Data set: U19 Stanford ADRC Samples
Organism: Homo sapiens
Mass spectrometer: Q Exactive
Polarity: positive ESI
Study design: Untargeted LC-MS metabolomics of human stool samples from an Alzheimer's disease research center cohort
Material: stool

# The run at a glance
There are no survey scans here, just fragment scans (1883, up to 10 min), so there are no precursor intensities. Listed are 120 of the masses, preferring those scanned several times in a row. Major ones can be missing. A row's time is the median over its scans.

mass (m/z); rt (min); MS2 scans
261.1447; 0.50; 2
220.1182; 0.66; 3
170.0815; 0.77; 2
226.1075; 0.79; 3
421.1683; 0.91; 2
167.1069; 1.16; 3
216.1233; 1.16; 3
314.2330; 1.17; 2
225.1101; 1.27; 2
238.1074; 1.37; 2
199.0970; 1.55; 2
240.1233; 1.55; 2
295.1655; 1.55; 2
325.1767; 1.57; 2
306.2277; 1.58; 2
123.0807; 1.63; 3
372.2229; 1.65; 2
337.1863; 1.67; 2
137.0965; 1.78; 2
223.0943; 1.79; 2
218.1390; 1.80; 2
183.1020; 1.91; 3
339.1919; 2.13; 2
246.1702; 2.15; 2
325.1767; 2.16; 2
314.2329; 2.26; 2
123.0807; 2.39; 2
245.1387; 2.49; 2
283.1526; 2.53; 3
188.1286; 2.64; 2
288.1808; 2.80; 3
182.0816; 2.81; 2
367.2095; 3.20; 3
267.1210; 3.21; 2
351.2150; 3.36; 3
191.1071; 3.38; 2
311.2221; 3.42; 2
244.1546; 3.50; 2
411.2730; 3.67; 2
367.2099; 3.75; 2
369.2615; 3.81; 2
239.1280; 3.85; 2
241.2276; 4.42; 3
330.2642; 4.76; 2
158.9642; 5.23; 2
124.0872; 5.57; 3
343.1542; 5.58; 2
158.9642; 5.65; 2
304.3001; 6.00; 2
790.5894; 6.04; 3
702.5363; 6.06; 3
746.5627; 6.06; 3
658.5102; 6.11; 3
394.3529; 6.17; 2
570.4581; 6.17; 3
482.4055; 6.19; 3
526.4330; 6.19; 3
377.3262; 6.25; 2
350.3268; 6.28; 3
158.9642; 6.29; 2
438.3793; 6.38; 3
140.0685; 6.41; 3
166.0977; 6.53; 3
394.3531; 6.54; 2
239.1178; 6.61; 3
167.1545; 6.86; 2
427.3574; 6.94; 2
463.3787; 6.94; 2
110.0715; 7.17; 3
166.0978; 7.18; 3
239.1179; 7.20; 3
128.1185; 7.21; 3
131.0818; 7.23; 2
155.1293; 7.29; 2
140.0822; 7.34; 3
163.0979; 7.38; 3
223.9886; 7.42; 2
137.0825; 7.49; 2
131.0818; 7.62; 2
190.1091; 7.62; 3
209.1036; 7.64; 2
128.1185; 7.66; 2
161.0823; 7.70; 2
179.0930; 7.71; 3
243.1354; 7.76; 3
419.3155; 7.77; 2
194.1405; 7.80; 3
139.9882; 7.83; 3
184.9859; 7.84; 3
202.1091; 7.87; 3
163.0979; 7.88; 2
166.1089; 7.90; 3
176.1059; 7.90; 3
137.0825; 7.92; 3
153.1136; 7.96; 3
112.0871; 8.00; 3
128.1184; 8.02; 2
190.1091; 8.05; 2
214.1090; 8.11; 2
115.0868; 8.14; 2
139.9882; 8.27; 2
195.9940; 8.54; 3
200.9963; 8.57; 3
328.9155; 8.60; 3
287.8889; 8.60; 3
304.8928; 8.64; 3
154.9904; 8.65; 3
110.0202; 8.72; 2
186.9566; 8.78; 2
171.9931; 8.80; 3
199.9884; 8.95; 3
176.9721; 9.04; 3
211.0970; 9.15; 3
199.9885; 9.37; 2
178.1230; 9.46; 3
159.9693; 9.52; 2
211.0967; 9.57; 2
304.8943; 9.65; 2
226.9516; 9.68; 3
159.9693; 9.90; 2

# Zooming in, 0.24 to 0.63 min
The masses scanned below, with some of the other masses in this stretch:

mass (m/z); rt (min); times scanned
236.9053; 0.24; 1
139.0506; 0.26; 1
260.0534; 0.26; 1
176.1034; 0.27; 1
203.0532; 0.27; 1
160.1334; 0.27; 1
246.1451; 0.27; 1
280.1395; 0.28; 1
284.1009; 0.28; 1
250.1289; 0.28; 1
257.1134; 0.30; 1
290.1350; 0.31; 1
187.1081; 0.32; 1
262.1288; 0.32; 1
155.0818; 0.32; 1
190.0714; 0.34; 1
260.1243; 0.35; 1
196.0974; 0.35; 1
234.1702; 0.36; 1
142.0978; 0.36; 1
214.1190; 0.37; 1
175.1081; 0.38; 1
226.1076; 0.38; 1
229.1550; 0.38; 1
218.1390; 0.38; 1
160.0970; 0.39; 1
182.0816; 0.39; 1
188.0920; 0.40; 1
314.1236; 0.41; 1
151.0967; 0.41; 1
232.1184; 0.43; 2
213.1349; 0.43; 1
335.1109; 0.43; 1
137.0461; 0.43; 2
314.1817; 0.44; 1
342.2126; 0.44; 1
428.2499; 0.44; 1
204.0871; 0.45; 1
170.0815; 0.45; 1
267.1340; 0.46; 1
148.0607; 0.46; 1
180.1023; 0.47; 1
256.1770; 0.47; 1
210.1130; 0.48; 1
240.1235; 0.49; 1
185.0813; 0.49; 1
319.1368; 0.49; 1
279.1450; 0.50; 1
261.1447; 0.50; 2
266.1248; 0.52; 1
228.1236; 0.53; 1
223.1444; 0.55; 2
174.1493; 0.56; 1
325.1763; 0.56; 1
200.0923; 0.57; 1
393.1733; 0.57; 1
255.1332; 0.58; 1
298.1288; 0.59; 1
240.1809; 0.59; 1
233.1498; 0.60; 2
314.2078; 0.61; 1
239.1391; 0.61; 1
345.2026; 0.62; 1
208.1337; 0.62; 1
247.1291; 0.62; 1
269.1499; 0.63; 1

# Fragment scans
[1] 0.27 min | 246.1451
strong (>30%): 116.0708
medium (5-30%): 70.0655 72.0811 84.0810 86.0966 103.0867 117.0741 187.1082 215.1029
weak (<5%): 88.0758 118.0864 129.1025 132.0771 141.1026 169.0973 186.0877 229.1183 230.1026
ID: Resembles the [M+H]+ spectrum of H-thr-pro-oh (CC(O)C(N)C(=O)N1CCCC1C(=O)O, m/z 217.1183); the precursor differs by +CH3N. That gives C10H19N3O4 ([M+H]+). The link is tentative.
Peak assignments: m/z 187.1082 C8H15N2O3+ (C2H5NO lost); m/z 129.1025 C6H13N2O+; m/z 116.0708 C5H10NO2+; m/z 103.0867 C4H11N2O+; m/z 86.0966 C5H12N+; m/z 84.0810 C5H10N+; m/z 72.0811 C4H10N+; m/z 70.0655 C4H8N+

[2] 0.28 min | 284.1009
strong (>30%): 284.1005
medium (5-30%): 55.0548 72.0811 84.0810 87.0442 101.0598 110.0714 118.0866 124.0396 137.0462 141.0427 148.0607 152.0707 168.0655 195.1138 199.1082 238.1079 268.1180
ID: Comes out with scan 1, and the two masses fit one molecule, C10H19N3O4, as [M+H]+ there and [M+K]+ here. Going by this scan only: Small ions: 152.0707 C8H10NO2+, 124.0396 C6H6NO2+, 118.0866 C5H12NO2+, 110.0714 C5H8N3+, 101.0598 C5H9O2+, 87.0442 C4H7O2+, 84.0810 C5H10N+, 72.0811 C4H10N+, 55.0548 C4H7+. Commonly read as 110.0714 (histidine immonium), 84.0810 (lysine or pipecolate immonium), though other structures fit. No confident formula. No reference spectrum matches.

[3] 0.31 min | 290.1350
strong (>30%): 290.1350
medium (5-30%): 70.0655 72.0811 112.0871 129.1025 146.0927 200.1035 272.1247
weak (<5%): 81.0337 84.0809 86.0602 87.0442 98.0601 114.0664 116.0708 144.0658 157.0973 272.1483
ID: The ion is C11H20N3O6+. Confidence 0.93.
Peak assignments: m/z 290.1350 C11H20N3O6+ precursor; m/z 272.1247 C11H18N3O5+ (H2O lost); m/z 200.1035 C8H14N3O3+ (C3H6O3 lost); m/z 157.0973 C7H13N2O2+; m/z 146.0927 C5H12N3O2+; m/z 144.0658 C6H10NO3+; m/z 129.1025 C6H13N2O+; m/z 116.0708 C5H10NO2+; m/z 114.0664 C4H8N3O+; m/z 112.0871 C5H10N3+; m/z 98.0601 C5H8NO+; m/z 87.0442 C4H7O2+; m/z 86.0602 C4H8NO+; m/z 84.0809 C5H10N+; m/z 81.0337 C5H5O+; m/z 72.0811 C4H10N+; m/z 70.0655 C4H8N+

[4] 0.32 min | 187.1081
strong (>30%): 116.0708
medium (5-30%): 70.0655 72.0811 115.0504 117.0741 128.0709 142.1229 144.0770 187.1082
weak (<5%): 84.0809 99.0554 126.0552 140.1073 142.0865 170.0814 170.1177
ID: Likely formula C8H14N2O3 ([M+H]+, ion C8H15N2O3+). Confidence 0.97.
Ranked candidates for C8H14N2O3 [M+H]+: Alanyl-proline, CC(N)C(=O)N1CCCC1C(=O)O (47%); 1-[2-(methylamino)acetyl]pyrrolidine-2-carboxylic acid, CNCC(=O)N1CCCC1C(=O)O (4%); something else (49%)
Peak assignments: m/z 187.1082 C8H15N2O3+ precursor; m/z 128.0709 C6H10NO2+ (C2H5NO lost); m/z 116.0708 C5H10NO2+ (C3H5NO lost); m/z 115.0504 C4H7N2O2+ (C4H8O lost); m/z 72.0811 C4H10N+; m/z 70.0655 C4H8N+

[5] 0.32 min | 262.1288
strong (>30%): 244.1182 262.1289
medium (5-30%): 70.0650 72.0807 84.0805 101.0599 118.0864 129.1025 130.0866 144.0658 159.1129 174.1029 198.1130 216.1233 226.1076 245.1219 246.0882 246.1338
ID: The ion is C11H20NO6+. Confidence 1.00.
Peak assignments: m/z 262.1289 C11H20NO6+ precursor; m/z 244.1182 C11H18NO5+ (H2O lost); m/z 226.1076 C11H16NO4+ (2 H2O lost); m/z 216.1233 C10H18NO4+ (CH2O2 lost); m/z 198.1130 C10H16NO3+ (CH2O2 + H2O lost); m/z 144.0658 C6H10NO3+; m/z 130.0866 C6H12NO2+; m/z 118.0864 C5H12NO2+; m/z 101.0599 C5H9O2+; m/z 84.0805 C5H10N+; m/z 72.0807 C4H10N+; m/z 70.0650 C4H8N+

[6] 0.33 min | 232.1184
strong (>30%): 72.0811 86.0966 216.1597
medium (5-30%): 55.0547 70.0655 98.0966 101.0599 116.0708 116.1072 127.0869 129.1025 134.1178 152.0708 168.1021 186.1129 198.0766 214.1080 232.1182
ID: Likely formula C10H17NO5 ([M+H]+, ion C10H18NO5+). Confidence 0.83.
Peak assignments: m/z 232.1182 C10H18NO5+ precursor; m/z 214.1080 C10H16NO4+ (H2O lost); m/z 198.0766 C9H12NO4+; m/z 186.1129 C9H16NO3+ (CH2O2 lost); m/z 168.1021 C9H14NO2+ (CH2O2 + H2O lost); m/z 152.0708 C8H10NO2+; m/z 134.1178 C6H16NO2+ (C4H2O3 lost); m/z 116.1072 C6H14NO+; m/z 116.0708 C5H10NO2+; m/z 101.0599 C5H9O2+; m/z 98.0966 C6H12N+; m/z 86.0966 C5H12N+; m/z 72.0811 C4H10N+; m/z 70.0655 C4H8N+; m/z 55.0547 C4H7+

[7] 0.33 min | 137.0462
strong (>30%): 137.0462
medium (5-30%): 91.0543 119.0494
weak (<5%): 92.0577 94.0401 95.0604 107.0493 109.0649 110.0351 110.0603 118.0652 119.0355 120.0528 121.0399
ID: The ion is C5H5N4O+.

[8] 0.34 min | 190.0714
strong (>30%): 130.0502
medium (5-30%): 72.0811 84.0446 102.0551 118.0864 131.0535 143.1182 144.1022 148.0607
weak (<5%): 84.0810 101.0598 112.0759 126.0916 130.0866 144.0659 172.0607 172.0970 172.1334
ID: N-acetyl-dl-glutamic acid, C7H11NO5, [M+H]+, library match (level 2). SMILES CC(=O)NC(CCC(=O)O)C(=O)O.
Peak assignments: m/z 172.0607 C7H10NO4+ (H2O lost); m/z 148.0607 C5H10NO4+ (C2H2O lost); m/z 144.0659 C6H10NO3+ (CH2O2 lost); m/z 130.0502 C5H8NO3+ (*CC(NC(C)=O)C(=O)O); m/z 118.0864 C5H12NO2+ (C2O3 lost); m/z 112.0759 C6H10NO+ (CH2O4 lost); m/z 102.0551 C4H8NO2+ (C3H4O3 lost); m/z 101.0598 C5H9O2+ (C2H3NO3 lost); m/z 84.0810 C5H10N+; m/z 84.0446 C4H6NO+; m/z 72.0811 C4H10N+

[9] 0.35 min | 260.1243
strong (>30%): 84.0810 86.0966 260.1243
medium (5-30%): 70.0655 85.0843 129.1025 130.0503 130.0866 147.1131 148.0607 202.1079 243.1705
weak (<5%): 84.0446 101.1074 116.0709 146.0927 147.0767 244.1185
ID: Likely formula C10H17N3O5 ([M+H]+, ion C10H18N3O5+). Confidence 0.95.
Peak assignments: m/z 260.1243 C10H18N3O5+ precursor; m/z 202.1079 C9H16NO4+ (CH2N2O lost); m/z 148.0607 C5H10NO4+; m/z 147.1131 C6H15N2O2+; m/z 147.0767 C5H11N2O3+; m/z 146.0927 C5H12N3O2+; m/z 130.0866 C6H12NO2+; m/z 130.0503 C5H8NO3+; m/z 129.1025 C6H13N2O+; m/z 116.0709 C5H10NO2+; m/z 101.1074 C5H13N2+; m/z 86.0966 C5H12N+; m/z 84.0810 C5H10N+; m/z 84.0446 C4H6NO+; m/z 70.0655 C4H8N+

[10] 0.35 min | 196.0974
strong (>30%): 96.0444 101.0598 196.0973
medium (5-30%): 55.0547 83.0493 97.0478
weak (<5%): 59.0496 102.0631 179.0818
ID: The ion is C10H14NO3+. Confidence 0.99.
Ranked candidates for C10H13NO3 [M+H]+: 5-(4-oxo-1-pyridinyl)pentanoic acid, O=C(O)CCCCn1ccc(=O)cc1 (14%); O=C([O-])CCCC[n+]1cccc(O)c1 (in silico) (3%); something else (83%)
Peak assignments: m/z 196.0973 C10H14NO3+ precursor; m/z 101.0598 C5H9O2+ (C5H5NO lost); m/z 96.0444 C5H6NO+; m/z 83.0493 C5H7O+; m/z 59.0496 C3H7O+; m/z 55.0547 C4H7+

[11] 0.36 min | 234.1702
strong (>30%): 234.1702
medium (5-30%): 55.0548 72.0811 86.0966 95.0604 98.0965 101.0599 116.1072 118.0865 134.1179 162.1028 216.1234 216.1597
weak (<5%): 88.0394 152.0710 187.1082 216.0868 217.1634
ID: Likely formula C11H23NO4 ([M+H]+, ion C11H24NO4+). Confidence 0.82.
Peak assignments: m/z 234.1702 C11H24NO4+ precursor; m/z 216.1597 C11H22NO3+ (H2O lost); m/z 134.1179 C6H16NO2+; m/z 118.0865 C5H12NO2+; m/z 116.1072 C6H14NO+; m/z 101.0599 C5H9O2+; m/z 98.0965 C6H12N+; m/z 88.0394 C3H6NO2+; m/z 86.0966 C5H12N+; m/z 72.0811 C4H10N+; m/z 55.0548 C4H7+

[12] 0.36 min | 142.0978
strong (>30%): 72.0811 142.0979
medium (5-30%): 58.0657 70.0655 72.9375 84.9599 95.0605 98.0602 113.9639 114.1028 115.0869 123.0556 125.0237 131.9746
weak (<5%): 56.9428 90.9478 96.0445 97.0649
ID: The ion is C6H12N3O+. Confidence 0.95.
Ranked candidates for C6H11N3O [M+H]+: 2-imino-1,5,5-trimethylimidazolidin-4-one, CN1C(=N)NC(=O)C1(C)C (31%); something else (69%)
Peak assignments: m/z 142.0979 C6H12N3O+ precursor; m/z 115.0869 C5H11N2O+ (HCN lost); m/z 114.1028 C5H12N3+ (CO lost); m/z 98.0602 C5H8NO+ (CH4N2 lost); m/z 96.0445 C5H6NO+ (CH6N2 lost); m/z 95.0605 C5H7N2+ (CH5NO lost); m/z 72.0811 C4H10N+ (C2H2N2O lost); m/z 70.0655 C4H8N+ (C2H4N2O lost); m/z 58.0657 C3H8N+ (C3H4N2O lost)

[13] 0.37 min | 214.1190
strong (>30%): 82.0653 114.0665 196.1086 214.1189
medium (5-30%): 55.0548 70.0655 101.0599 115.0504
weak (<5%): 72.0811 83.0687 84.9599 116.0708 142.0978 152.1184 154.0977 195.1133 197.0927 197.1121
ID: The ion is C9H16N3O3+. Confidence 0.99.
Peak assignments: m/z 214.1189 C9H16N3O3+ precursor; m/z 197.0927 C9H13N2O3+ (NH3 lost); m/z 196.1086 C9H14N3O2+ (H2O lost); m/z 154.0977 C7H12N3O+ (C2H4O2 lost); m/z 152.1184 C8H14N3+ (CH2O3 lost); m/z 142.0978 C6H12N3O+ (C3H4O2 lost); m/z 115.0504 C4H7N2O2+ (C5H9NO lost); m/z 114.0665 C4H8N3O+; m/z 101.0599 C5H9O2+; m/z 82.0653 C5H8N+; m/z 72.0811 C4H10N+; m/z 70.0655 C4H8N+; m/z 55.0548 C4H7+

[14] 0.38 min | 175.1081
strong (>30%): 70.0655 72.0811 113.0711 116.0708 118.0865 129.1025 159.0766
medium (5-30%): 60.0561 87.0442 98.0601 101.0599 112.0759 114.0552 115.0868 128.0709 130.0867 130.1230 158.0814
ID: Likely formula C7H14N2O3 ([M+H]+, ion C7H15N2O3+). Confidence 0.87. Class: Carboxylic acids and derivatives.
Peak assignments: m/z 159.0766 C6H11N2O3+ (CH4 lost); m/z 158.0814 C7H12NO3+ (NH3 lost); m/z 130.0867 C6H12NO2+ (CH3NO lost); m/z 129.1025 C6H13N2O+ (CH2O2 lost); m/z 128.0709 C6H10NO2+ (CH5NO lost); m/z 118.0865 C5H12NO2+ (C2H3NO lost); m/z 116.0708 C5H10NO2+ (C2H5NO lost); m/z 115.0868 C5H11N2O+ (C2H4O2 lost); m/z 114.0552 C5H8NO2+ (C2H7NO lost); m/z 113.0711 C5H9N2O+ (C2H6O2 lost); m/z 112.0759 C6H10NO+ (CH5NO2 lost); m/z 101.0599 C5H9O2+ (C2H6N2O lost); m/z 98.0601 C5H8NO+ (C2H7NO2 lost); m/z 87.0442 C4H7O2+ (C3H8N2O lost); m/z 72.0811 C4H10N+; m/z 70.0655 C4H8N+

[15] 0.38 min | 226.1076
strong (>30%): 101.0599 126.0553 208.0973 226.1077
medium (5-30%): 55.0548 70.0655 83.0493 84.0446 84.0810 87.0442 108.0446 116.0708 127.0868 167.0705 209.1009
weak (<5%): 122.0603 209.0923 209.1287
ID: Likely formula C11H15NO4 ([M+H]+, ion C11H16NO4+). Confidence 0.83.
Peak assignments: m/z 226.1077 C11H16NO4+ precursor; m/z 208.0973 C11H14NO3+ (H2O lost); m/z 167.0705 C9H11O3+ (C2H5NO lost); m/z 126.0553 C6H8NO2+; m/z 122.0603 C7H8NO+; m/z 116.0708 C5H10NO2+; m/z 108.0446 C6H6NO+; m/z 101.0599 C5H9O2+; m/z 87.0442 C4H7O2+; m/z 84.0810 C5H10N+; m/z 84.0446 C4H6NO+; m/z 83.0493 C5H7O+; m/z 70.0655 C4H8N+; m/z 55.0548 C4H7+

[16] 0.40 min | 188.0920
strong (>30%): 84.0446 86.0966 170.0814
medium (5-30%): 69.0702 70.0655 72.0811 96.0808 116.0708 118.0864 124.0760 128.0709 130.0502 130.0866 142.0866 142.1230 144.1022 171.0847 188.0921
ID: The ion is C8H14NO4+. Confidence 0.98. Class: Carboxylic acids and derivatives.
Peak assignments: m/z 188.0921 C8H14NO4+ precursor; m/z 170.0814 C8H12NO3+ (H2O lost); m/z 144.1022 C7H14NO2+ (CO2 lost); m/z 142.0866 C7H12NO2+ (CH2O2 lost); m/z 130.0866 C6H12NO2+ (C2H2O2 lost); m/z 130.0502 C5H8NO3+ (C3H6O lost); m/z 128.0709 C6H10NO2+ (C2H4O2 lost); m/z 124.0760 C7H10NO+ (CH2O2 + H2O lost); m/z 118.0864 C5H12NO2+ (C3H2O2 lost); m/z 116.0708 C5H10NO2+ (C3H4O2 lost); m/z 96.0808 C6H10N+ (C2H4O4 lost); m/z 86.0966 C5H12N+; m/z 84.0446 C4H6NO+; m/z 72.0811 C4H10N+; m/z 70.0655 C4H8N+; m/z 69.0702 C5H9+

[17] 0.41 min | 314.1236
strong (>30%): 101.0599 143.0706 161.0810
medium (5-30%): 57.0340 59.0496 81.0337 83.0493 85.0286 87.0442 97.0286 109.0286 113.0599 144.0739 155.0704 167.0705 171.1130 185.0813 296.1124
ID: The ion is C14H20NO7+. Confidence 0.99.
Peak assignments: m/z 296.1124 C14H18NO6+ (H2O lost); m/z 185.0813 C9H13O4+; m/z 167.0705 C9H11O3+; m/z 161.0810 C7H13O4+; m/z 155.0704 C8H11O3+; m/z 143.0706 C7H11O3+; m/z 113.0599 C6H9O2+; m/z 109.0286 C6H5O2+; m/z 101.0599 C5H9O2+; m/z 97.0286 C5H5O2+; m/z 87.0442 C4H7O2+; m/z 85.0286 C4H5O2+; m/z 83.0493 C5H7O+; m/z 81.0337 C5H5O+; m/z 59.0496 C3H7O+; m/z 57.0340 C3H5O+

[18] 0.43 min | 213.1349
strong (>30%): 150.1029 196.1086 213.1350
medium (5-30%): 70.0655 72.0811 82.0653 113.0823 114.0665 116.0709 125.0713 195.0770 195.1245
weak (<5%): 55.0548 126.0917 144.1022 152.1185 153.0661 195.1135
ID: Likely formula C9H16N4O2 ([M+H]+, ion C9H17N4O2+). Confidence 0.85.
Peak assignments: m/z 213.1350 C9H17N4O2+ precursor; m/z 196.1086 C9H14N3O2+ (NH3 lost); m/z 195.1245 C9H15N4O+ (H2O lost); m/z 153.0661 C7H9N2O2+ (C2H8N2 lost); m/z 152.1185 C8H14N3+ (CH3NO2 lost); m/z 150.1029 C8H12N3+ (CH5NO2 lost); m/z 144.1022 C7H14NO2+ (C2H3N3 lost); m/z 126.0917 C7H12NO+ (C2H5N3O lost); m/z 125.0713 C6H9N2O+ (C3H8N2O lost); m/z 116.0709 C5H10NO2+ (C4H7N3 lost); m/z 114.0665 C4H8N3O+ (C5H9NO lost); m/z 113.0823 C4H9N4+; m/z 82.0653 C5H8N+; m/z 72.0811 C4H10N+; m/z 70.0655 C4H8N+; m/z 55.0548 C4H7+

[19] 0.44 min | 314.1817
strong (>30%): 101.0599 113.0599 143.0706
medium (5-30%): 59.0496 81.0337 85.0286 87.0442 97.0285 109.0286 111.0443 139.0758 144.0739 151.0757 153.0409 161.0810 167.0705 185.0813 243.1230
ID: Likely formula C12H24O8 ([M+NH4]+, ion C12H28NO8+). Confidence 0.80.
Peak assignments: m/z 243.1230 C12H19O5+; m/z 185.0813 C9H13O4+; m/z 167.0705 C9H11O3+; m/z 161.0810 C7H13O4+; m/z 151.0757 C9H11O2+; m/z 143.0706 C7H11O3+; m/z 139.0758 C8H11O2+; m/z 113.0599 C6H9O2+; m/z 111.0443 C6H7O2+; m/z 109.0286 C6H5O2+; m/z 101.0599 C5H9O2+; m/z 97.0285 C5H5O2+; m/z 87.0442 C4H7O2+; m/z 85.0286 C4H5O2+; m/z 81.0337 C5H5O+; m/z 59.0496 C3H7O+

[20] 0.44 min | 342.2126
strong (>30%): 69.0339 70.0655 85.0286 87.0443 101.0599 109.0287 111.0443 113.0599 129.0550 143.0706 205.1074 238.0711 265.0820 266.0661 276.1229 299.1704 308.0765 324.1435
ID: Small ions: 129.0550 C6H9O3+, 113.0599 C6H9O2+, 111.0443 C6H7O2+, 109.0287 C6H5O2+, 101.0599 C5H9O2+, 87.0443 C4H7O2+, 85.0286 C4H5O2+, 70.0655 C4H8N+, 69.0339 C4H5O+. Commonly read as 70.0655 (proline immonium), though other structures fit. Ranked ion formulas (unconfirmed): C14H32NO8+ 0.15. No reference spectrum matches.

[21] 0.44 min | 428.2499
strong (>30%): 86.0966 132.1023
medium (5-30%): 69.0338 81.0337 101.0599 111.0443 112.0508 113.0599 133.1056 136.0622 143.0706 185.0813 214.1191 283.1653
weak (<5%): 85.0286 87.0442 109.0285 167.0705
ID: Ion formula probably C19H34N5O6+. The call may need more than this one scan. Confidence 0.62.
Peak assignments: m/z 283.1653 C14H23N2O4+; m/z 214.1191 C9H16N3O3+; m/z 185.0813 C9H13O4+; m/z 167.0705 C9H11O3+; m/z 143.0706 C7H11O3+; m/z 136.0622 C5H6N5+; m/z 132.1023 C6H14NO2+; m/z 113.0599 C6H9O2+; m/z 112.0508 C4H6N3O+; m/z 111.0443 C6H7O2+; m/z 109.0285 C6H5O2+; m/z 101.0599 C5H9O2+; m/z 87.0442 C4H7O2+; m/z 86.0966 C5H12N+; m/z 85.0286 C4H5O2+; m/z 81.0337 C5H5O+; m/z 69.0338 C4H5O+

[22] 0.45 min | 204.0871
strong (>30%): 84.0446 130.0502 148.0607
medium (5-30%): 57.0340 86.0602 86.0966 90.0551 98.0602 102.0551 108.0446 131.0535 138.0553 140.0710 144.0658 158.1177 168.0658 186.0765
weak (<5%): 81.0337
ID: [M+H]+ of C8H13NO5; a weak lead is 2-(propanoylamino)pentanedioic acid, CCC(=O)NC(CCC(=O)O)C(=O)O or something close to it. Confidence 0.59.
Ranked candidates for C8H13NO5 [M+H]+: 2-(propanoylamino)pentanedioic acid, CCC(=O)NC(CCC(=O)O)C(=O)O (42%); something else (58%)
Peak assignments: m/z 186.0765 C8H12NO4+ (H2O lost); m/z 168.0658 C8H10NO3+ (2 H2O lost); m/z 148.0607 C5H10NO4+ (C3H4O lost); m/z 144.0658 C6H10NO3+ (C2H4O2 lost); m/z 140.0710 C7H10NO2+ (CH2O2 + H2O lost); m/z 138.0553 C7H8NO2+; m/z 130.0502 C5H8NO3+ (C3H6O2 lost); m/z 108.0446 C6H6NO+; m/z 102.0551 C4H8NO2+; m/z 98.0602 C5H8NO+; m/z 90.0551 C3H8NO2+; m/z 86.0966 C5H12N+; m/z 86.0602 C4H8NO+; m/z 84.0446 C4H6NO+; m/z 81.0337 C5H5O+; m/z 57.0340 C3H5O+

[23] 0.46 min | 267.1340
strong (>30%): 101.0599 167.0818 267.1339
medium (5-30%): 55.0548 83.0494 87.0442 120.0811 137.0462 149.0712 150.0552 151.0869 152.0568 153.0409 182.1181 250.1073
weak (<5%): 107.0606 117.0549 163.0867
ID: The ion is C13H19N2O4+. This ion alone may not settle the call. Confidence 0.98.
Peak assignments: m/z 267.1339 C13H19N2O4+ precursor; m/z 250.1073 C13H16NO4+ (NH3 lost); m/z 182.1181 C10H16NO2+ (C3H3NO2 lost); m/z 167.0818 C8H11N2O2+; m/z 163.0867 C9H11N2O+; m/z 151.0869 C8H11N2O+; m/z 150.0552 C8H8NO2+; m/z 149.0712 C8H9N2O+; m/z 120.0811 C8H10N+; m/z 117.0549 C5H9O3+; m/z 107.0606 C6H7N2+; m/z 101.0599 C5H9O2+; m/z 87.0442 C4H7O2+; m/z 83.0494 C5H7O+; m/z 55.0548 C4H7+

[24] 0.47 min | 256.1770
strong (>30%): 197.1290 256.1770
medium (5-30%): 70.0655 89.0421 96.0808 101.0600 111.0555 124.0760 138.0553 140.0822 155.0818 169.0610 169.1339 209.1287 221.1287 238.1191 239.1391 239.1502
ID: Ion formula probably C11H22N5O2+. This scan alone may not settle the call. Confidence 0.73.
Ranked candidates for C11H21N5O2 [M+H]+: CC(C)C1NC(=O)C(CCCNC(=N)N)NC1=O (in silico) (8%); NC(N)=NCCCCNC(=O)C1CCCN1C=O (5%); something else (87%)
Peak assignments: m/z 256.1770 C11H22N5O2+ precursor; m/z 239.1502 C11H19N4O2+ (NH3 lost); m/z 197.1290 C10H17N2O2+ (CH5N3 lost); m/z 169.1339 C9H17N2O+ (C2H5N3O lost); m/z 155.0818 C7H11N2O2+; m/z 140.0822 C6H10N3O+; m/z 138.0553 C7H8NO2+; m/z 124.0760 C7H10NO+; m/z 111.0555 C5H7N2O+; m/z 101.0600 C5H9O2+; m/z 96.0808 C6H10N+; m/z 70.0655 C4H8N+

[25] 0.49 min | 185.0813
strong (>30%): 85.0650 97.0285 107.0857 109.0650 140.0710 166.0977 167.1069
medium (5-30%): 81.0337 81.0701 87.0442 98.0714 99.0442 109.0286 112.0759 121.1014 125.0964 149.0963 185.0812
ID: Likely formula C9H12O4 ([M+H]+, ion C9H13O4+). Confidence 0.75.
Peak assignments: m/z 185.0812 C9H13O4+ precursor; m/z 109.0650 C7H9O+ (C2H4O3 lost); m/z 109.0286 C6H5O2+ (C3H8O2 lost); m/z 107.0857 C8H11+ (CH2O4 lost); m/z 99.0442 C5H7O2+ (C4H6O2 lost); m/z 97.0285 C5H5O2+ (C4H8O2 lost); m/z 87.0442 C4H7O2+ (C5H6O2 lost); m/z 85.0650 C5H9O+; m/z 81.0701 C6H9+; m/z 81.0337 C5H5O+

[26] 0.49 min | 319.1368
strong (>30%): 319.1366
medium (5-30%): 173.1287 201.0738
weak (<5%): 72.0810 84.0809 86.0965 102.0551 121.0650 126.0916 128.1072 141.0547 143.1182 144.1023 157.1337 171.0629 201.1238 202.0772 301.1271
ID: Appears at about the same time as scan 19, and together they fit one molecule, C12H24O8, as [M+NH4]+ there and [M+Na]+ here. Without that clue: Small ions: 173.1287 C8H17N2O2+, 157.1337 C8H17N2O+, 143.1182 C7H15N2O+, 126.0916 C7H12NO+, 121.0650 C8H9O+, 86.0965 C5H12N+, 84.0809 C5H10N+, 72.0810 C4H10N+. Commonly read as 86.0965 (leucine or isoleucine immonium), though other structures fit. No confident formula. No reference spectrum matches.

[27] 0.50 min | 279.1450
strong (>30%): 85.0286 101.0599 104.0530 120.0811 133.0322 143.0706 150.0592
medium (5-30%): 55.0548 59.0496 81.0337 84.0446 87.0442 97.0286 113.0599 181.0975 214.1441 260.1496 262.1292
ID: Ion formula probably C13H19N4O3+. This ion alone may not settle the call. Confidence 0.53.
Peak assignments: m/z 181.0975 C9H13N2O2+ (C4H6N2O lost); m/z 143.0706 C7H11O3+; m/z 120.0811 C8H10N+; m/z 113.0599 C6H9O2+; m/z 101.0599 C5H9O2+; m/z 97.0286 C5H5O2+; m/z 87.0442 C4H7O2+; m/z 85.0286 C4H5O2+; m/z 84.0446 C4H6NO+; m/z 81.0337 C5H5O+; m/z 59.0496 C3H7O+; m/z 55.0548 C4H7+

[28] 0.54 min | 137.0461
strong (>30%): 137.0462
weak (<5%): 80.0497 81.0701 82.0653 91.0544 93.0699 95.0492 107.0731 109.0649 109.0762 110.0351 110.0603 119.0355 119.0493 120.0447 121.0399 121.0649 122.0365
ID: Likely formula C5H4N4O ([M+H]+, ion C5H5N4O+).

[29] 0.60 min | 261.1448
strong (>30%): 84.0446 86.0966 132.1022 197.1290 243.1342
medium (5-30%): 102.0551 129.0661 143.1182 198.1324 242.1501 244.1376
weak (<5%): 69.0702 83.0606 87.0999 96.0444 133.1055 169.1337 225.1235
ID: Likely formula C11H20N2O5 ([M+H]+, ion C11H21N2O5+). Confidence 0.99.
Ranked candidates for C11H20N2O5 [M+H]+: glutamylisoleucine, CCC(C)C(NC(=O)C(N)CCC(=O)O)C(=O)O (43%); Glu-Leu, CC(C)CC(NC(=O)C(N)CCC(=O)O)C(=O)O (3%); gamma-Glu-Ile, CCC(C)C(NC(=O)CCC(N)C(=O)O)C(=O)O (3%); something else (51%)
Peak assignments: m/z 243.1342 C11H19N2O4+ (H2O lost); m/z 225.1235 C11H17N2O3+ (2 H2O lost); m/z 197.1290 C10H17N2O2+ (CH2O2 + H2O lost); m/z 143.1182 C7H15N2O+; m/z 132.1022 C6H14NO2+; m/z 129.0661 C5H9N2O2+; m/z 102.0551 C4H8NO2+; m/z 86.0966 C5H12N+; m/z 84.0446 C4H6NO+

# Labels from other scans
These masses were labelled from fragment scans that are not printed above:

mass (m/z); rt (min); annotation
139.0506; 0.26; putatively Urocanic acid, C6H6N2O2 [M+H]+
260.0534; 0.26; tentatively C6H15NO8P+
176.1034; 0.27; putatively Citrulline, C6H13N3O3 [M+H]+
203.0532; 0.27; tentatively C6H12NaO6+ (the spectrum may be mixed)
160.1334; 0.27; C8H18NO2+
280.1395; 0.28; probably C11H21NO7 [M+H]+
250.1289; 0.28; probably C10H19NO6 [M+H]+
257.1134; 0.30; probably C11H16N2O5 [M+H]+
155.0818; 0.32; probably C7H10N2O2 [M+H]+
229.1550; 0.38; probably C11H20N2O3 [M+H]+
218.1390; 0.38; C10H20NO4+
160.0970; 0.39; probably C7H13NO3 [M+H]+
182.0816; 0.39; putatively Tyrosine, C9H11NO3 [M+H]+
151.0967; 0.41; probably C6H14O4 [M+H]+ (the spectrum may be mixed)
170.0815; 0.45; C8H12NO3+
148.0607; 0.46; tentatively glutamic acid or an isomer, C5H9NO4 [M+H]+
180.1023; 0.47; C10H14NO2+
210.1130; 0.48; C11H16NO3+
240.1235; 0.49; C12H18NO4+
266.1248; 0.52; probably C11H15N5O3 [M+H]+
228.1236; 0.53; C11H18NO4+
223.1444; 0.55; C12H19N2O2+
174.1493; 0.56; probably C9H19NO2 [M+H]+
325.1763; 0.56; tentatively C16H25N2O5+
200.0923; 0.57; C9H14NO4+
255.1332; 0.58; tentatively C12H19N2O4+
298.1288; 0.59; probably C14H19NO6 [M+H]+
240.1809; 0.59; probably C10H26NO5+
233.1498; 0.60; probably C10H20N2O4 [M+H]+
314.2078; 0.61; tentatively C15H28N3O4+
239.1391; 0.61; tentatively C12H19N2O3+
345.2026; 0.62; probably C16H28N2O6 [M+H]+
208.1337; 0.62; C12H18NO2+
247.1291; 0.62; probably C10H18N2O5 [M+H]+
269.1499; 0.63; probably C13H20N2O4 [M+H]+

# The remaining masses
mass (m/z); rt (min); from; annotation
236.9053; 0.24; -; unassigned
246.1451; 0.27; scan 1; probably C10H19N3O4 [M+H]+
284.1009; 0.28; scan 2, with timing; probably [M+K]+ of the molecule that gives 246.1451 (C10H19N3O4)
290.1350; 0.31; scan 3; C11H20N3O6+
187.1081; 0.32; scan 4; probably C8H14N2O3 [M+H]+
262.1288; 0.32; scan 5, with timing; probably [M+H-H2O]+ of the molecule that gives 280.1395 (C11H21NO7)
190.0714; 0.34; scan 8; putatively N-acetyl-dl-glutamic acid, C7H11NO5 [M+H]+
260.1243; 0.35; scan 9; probably C10H17N3O5 [M+H]+
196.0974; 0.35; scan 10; C10H14NO3+
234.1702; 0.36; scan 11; probably C11H23NO4 [M+H]+
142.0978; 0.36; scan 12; C6H12N3O+
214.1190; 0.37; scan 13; C9H16N3O3+
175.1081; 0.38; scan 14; probably C7H14N2O3 [M+H]+
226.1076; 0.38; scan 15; probably C11H15NO4 [M+H]+
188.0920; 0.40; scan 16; C8H14NO4+
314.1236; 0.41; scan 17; C14H20NO7+
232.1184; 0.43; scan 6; probably C10H17NO5 [M+H]+
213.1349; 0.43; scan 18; probably C9H16N4O2 [M+H]+
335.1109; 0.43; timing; probably [M+K]+ of the molecule that gives 314.1817 (C12H24O8)
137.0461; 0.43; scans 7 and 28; probably C5H4N4O [M+H]+
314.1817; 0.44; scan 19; probably C12H24O8 [M+NH4]+
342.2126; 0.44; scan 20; unassigned
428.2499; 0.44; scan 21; tentatively C19H34N5O6+
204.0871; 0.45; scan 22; tentatively 2-(propanoylamino)pentanedioic acid or an isomer, C8H13NO5 [M+H]+
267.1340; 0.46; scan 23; probably C13H19N2O4+
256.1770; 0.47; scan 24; tentatively C11H22N5O2+
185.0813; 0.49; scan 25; probably C9H12O4 [M+H]+
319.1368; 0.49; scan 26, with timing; probably [M+Na]+ of the molecule that gives 314.1817 (C12H24O8)
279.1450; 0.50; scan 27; tentatively C13H19N4O3+
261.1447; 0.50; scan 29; probably C11H20N2O5 [M+H]+
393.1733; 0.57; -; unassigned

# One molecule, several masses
- At 0.27 min, 2 masses probably come from one molecule, C10H19N3O4: 246.1451 [M+H]+ and 284.1009 [M+K]+.
- At 0.28 min, 2 masses probably come from one molecule, C11H21NO7: 280.1395 [M+H]+ and 262.1288 [M+H-H2O]+.
- At 0.44 min, 3 masses probably come from one molecule, C12H24O8: 314.1817 [M+NH4]+, 319.1368 [M+Na]+ and 335.1109 [M+K]+.